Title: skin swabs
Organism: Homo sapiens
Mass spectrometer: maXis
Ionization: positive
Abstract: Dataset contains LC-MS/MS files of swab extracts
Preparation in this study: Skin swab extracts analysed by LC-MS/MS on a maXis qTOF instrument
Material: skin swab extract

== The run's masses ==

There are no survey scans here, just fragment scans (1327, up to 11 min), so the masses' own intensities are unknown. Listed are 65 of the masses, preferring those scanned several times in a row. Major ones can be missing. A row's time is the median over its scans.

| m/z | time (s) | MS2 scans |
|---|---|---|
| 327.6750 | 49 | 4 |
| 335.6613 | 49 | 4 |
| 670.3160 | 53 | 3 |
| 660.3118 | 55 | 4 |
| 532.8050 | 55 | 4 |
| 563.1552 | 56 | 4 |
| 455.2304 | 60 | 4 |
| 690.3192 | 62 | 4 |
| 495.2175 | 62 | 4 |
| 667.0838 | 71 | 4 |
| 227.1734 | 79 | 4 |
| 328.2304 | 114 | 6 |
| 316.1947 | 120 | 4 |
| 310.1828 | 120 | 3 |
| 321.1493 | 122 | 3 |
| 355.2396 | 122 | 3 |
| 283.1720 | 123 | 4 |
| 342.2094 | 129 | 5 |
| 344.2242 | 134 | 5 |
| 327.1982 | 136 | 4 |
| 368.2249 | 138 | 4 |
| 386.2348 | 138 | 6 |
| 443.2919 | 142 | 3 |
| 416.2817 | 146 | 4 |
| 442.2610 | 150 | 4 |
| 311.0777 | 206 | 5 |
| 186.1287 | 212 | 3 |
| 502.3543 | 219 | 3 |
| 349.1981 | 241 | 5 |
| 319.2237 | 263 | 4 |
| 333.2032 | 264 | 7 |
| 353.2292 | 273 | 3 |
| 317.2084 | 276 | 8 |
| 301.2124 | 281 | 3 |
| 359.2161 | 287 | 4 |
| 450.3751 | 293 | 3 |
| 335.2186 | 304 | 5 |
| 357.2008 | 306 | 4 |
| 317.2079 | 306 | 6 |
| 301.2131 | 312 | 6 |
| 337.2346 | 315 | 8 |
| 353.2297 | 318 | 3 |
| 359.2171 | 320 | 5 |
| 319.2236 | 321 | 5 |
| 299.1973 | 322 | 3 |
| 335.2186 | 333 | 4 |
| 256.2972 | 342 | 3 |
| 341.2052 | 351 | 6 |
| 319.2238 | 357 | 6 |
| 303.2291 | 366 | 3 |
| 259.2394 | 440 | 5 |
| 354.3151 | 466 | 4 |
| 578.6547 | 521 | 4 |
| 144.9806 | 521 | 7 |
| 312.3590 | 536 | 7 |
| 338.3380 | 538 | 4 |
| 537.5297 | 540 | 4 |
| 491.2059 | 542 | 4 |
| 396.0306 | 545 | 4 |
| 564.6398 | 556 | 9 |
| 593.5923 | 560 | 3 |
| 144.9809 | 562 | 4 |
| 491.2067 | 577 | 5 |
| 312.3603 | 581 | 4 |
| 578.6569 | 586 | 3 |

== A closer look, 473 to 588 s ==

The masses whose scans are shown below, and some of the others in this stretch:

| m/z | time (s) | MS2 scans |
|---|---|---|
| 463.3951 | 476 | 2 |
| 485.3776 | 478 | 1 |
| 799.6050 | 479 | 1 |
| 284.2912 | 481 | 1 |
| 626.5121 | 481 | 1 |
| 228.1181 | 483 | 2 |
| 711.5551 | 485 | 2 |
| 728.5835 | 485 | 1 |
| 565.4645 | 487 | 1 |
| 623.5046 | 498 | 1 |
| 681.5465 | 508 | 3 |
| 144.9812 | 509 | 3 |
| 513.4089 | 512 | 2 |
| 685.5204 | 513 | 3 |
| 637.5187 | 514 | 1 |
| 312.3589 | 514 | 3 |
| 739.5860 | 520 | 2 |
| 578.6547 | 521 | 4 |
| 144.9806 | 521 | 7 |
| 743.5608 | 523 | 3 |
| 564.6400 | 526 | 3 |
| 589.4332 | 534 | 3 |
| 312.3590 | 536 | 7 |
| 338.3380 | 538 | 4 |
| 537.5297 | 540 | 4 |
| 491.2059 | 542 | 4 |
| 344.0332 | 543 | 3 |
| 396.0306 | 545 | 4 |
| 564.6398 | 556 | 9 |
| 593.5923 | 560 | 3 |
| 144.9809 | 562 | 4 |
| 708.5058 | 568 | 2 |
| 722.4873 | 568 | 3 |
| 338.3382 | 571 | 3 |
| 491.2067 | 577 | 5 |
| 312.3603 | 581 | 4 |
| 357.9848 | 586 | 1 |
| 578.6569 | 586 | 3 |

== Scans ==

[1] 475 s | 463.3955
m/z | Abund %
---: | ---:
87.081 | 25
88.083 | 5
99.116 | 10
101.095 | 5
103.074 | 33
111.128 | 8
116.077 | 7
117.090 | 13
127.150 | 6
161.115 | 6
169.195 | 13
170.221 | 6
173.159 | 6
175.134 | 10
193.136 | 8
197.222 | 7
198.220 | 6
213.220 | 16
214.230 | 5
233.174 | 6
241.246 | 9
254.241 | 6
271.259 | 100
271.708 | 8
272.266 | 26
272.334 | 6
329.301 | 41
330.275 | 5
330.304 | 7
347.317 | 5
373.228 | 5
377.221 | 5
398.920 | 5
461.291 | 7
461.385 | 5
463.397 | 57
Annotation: Ion formula probably C26H55O6+. A better scan would help confirm this.
Peaks:
- 87.081 C5H11O+
- 99.116 C7H15+
- 101.095 C6H13O+
- 103.074 C5H11O2+
- 117.090 C6H13O2+
- 127.150 C9H19+
- 169.195 C12H25+
- 175.134 C9H19O3+
- 213.220 C14H29O+
- 233.174 C12H25O4+
- 329.301 C20H41O3+ loss of C6H14O3
- 347.317 C20H43O4+ loss of C6H12O2
- 463.397 precursor
Ranked candidates for C26H54O6 [M+H]+:
- 0.20 2-[2-[2-[2-(2-hexadecoxyethoxy)ethoxy]ethoxy]ethoxy]ethanol, CCCCCCCCCCCCCCCCOCCOCCOCCOCCOCCO
- 0.05 CCCCCCCCOCCOCCOCCOCCOCCOCCCCCCCC
- 0.04 CCCCCCCCCCOCCOCCOCCOCCOCCOCCCCCC
- 0.71 other

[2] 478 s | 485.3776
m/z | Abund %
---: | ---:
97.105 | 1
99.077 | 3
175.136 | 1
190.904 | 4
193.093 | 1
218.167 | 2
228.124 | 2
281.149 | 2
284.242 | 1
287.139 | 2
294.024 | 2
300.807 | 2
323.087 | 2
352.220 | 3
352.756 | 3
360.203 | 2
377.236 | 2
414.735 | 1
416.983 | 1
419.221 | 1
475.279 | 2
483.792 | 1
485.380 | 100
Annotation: Ion formula probably C26H54NaO6+. Another ion of the same compound would help confirm this.

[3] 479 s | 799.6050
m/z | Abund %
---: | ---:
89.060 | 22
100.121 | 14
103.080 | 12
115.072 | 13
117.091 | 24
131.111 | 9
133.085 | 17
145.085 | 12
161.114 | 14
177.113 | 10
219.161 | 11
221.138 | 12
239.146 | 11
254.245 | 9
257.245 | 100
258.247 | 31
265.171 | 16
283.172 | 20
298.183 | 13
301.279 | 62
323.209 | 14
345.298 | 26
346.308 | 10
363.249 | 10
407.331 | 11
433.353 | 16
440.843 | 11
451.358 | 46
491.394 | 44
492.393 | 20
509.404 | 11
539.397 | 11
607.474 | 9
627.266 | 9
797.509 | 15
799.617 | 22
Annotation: Small ions: 89.060 C4H9O2+. Possible markers: 89.060 (polyethylene glycol unit).

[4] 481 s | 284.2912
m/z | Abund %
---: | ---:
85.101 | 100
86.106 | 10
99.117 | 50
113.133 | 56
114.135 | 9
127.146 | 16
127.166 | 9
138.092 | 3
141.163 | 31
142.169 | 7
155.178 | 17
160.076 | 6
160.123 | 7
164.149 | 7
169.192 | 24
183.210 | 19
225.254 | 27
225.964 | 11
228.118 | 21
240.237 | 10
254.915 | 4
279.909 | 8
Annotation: Ion formula probably C18H38NO+. A better scan would help confirm this.
Peaks:
- 85.101 C6H13+ loss of C12H25NO
- 99.117 C7H15+ loss of C11H23NO
- 113.133 C8H17+ loss of C10H21NO
- 141.163 C10H21+ loss of C8H17NO
- 155.178 C11H23+ loss of C7H15NO
- 183.210 C13H27+ loss of C5H11NO

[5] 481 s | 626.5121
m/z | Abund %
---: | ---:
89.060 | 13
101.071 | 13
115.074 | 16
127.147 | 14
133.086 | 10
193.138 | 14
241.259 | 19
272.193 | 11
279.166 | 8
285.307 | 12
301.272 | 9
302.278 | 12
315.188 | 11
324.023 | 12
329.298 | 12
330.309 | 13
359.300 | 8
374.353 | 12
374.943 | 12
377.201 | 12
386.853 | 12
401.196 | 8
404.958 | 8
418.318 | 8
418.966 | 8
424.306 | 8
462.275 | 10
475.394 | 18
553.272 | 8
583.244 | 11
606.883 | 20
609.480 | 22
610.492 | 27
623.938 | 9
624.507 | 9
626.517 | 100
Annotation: Losses from the precursor: NH3 to 609.480. Small ions: 127.147 C9H19+, 101.071 C4H9N2O+, 89.060 C4H9O2+. Possible markers: 89.060 (polyethylene glycol unit).

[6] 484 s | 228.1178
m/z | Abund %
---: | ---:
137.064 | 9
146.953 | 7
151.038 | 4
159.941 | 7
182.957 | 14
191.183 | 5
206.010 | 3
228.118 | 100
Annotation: Ion formula probably C9H19NNaO4+. Another ion of the same compound would help confirm this.

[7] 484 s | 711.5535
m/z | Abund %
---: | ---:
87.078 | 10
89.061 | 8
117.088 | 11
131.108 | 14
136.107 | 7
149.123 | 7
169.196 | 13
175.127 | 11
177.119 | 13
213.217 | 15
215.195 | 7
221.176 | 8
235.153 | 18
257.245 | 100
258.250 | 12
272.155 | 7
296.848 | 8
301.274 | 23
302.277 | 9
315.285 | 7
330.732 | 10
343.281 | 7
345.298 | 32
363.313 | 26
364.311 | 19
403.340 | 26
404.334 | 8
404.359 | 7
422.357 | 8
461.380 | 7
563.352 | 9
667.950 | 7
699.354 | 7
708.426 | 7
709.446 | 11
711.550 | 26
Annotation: Small ions: 169.196 C12H25+, 89.061 C4H9O2+.

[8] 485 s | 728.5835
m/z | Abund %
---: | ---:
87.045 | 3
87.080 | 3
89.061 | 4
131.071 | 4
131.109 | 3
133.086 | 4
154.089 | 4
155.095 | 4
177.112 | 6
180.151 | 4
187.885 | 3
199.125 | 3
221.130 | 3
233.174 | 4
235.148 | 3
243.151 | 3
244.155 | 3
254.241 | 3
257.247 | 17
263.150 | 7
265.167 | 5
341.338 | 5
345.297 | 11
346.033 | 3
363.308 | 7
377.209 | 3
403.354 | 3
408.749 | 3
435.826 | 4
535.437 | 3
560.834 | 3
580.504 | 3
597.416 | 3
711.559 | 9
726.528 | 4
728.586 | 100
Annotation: Losses from the precursor: NH3 to 711.559. Small ions: 89.061 C4H9O2+, 87.045 C4H7O2+. Possible markers: 89.061 (polyethylene glycol unit).

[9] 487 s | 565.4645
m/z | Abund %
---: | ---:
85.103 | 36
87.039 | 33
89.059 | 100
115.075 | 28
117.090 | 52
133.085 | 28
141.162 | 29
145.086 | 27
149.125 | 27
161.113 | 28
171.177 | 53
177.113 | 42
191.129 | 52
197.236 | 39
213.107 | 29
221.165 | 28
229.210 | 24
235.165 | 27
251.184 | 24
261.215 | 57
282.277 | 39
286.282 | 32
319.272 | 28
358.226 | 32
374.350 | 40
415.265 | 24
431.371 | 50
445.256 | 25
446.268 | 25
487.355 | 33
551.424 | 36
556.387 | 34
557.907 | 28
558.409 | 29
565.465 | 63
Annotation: Small ions: 141.162 C10H21+, 89.059 C4H9O2+. Possible markers: 89.059 (polyethylene glycol unit).

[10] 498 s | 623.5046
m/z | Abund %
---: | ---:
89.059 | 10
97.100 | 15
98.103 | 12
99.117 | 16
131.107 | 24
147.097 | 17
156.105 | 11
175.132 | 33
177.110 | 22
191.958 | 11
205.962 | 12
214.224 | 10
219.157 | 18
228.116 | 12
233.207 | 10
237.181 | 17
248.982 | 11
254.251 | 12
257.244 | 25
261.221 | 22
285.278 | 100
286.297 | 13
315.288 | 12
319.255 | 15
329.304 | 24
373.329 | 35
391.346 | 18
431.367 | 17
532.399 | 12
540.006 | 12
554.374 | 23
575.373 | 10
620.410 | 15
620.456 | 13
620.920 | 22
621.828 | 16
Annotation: Small ions: 99.117 C7H15+, 97.100 C7H13+, 89.059 C4H9O2+.

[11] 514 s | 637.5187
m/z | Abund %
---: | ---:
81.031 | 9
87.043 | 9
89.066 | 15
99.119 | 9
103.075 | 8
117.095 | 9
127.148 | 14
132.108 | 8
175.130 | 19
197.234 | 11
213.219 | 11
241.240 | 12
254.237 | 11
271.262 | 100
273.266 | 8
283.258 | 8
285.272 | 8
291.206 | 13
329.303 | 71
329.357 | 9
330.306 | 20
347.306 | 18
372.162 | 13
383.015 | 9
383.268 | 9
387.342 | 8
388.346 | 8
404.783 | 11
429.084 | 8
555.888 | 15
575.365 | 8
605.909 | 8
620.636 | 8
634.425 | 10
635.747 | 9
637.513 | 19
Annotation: Small ions: 127.148 C9H19+, 87.043 C4H7O2+.

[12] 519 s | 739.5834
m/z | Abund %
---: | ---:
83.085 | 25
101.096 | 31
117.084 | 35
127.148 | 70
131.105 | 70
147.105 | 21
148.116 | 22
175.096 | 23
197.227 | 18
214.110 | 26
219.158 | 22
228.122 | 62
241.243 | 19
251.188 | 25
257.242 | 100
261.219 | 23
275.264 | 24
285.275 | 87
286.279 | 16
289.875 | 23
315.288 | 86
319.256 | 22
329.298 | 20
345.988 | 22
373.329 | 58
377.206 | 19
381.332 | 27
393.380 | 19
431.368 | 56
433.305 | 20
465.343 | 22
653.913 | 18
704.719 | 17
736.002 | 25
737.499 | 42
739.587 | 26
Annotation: Small ions: 127.148 C9H19+, 83.085 C6H11+.

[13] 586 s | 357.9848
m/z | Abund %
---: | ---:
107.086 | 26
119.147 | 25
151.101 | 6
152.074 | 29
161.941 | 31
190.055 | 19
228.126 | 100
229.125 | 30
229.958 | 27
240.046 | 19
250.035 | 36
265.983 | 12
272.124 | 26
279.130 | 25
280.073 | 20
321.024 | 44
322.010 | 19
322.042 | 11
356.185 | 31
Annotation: Losses from the precursor: HCl to 322.010. Small ions: 107.086 C8H11+.

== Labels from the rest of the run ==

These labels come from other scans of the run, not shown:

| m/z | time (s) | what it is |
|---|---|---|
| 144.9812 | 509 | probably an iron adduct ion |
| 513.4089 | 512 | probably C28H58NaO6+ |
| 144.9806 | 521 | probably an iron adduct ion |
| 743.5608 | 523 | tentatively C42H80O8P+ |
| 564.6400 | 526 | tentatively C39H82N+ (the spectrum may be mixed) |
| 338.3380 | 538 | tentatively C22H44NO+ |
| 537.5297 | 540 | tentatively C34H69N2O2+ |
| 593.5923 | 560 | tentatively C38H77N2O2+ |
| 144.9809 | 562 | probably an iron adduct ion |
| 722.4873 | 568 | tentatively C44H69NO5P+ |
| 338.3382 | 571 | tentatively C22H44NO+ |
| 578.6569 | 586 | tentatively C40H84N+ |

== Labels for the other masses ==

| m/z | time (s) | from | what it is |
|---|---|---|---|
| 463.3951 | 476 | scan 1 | tentatively C26H55O6+ |
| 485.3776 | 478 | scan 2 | tentatively C26H54NaO6+ |
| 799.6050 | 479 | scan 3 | unknown |
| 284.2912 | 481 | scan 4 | tentatively C18H38NO+ |
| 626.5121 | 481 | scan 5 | unknown |
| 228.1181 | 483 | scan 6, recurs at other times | tentatively C9H19NNaO4+ (perhaps background, or a peak's tail) |
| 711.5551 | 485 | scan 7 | unknown |
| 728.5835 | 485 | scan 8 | unknown |
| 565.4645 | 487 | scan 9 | unknown |
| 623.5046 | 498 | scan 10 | unknown |
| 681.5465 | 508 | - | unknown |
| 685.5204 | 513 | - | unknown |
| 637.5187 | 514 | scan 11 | unknown |
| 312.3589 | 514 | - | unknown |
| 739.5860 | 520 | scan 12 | unknown |
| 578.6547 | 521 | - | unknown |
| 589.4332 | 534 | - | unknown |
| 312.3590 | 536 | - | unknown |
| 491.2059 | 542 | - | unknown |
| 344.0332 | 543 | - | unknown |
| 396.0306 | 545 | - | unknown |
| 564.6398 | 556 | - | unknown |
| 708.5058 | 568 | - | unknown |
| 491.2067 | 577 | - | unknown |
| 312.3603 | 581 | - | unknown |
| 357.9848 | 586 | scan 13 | unknown |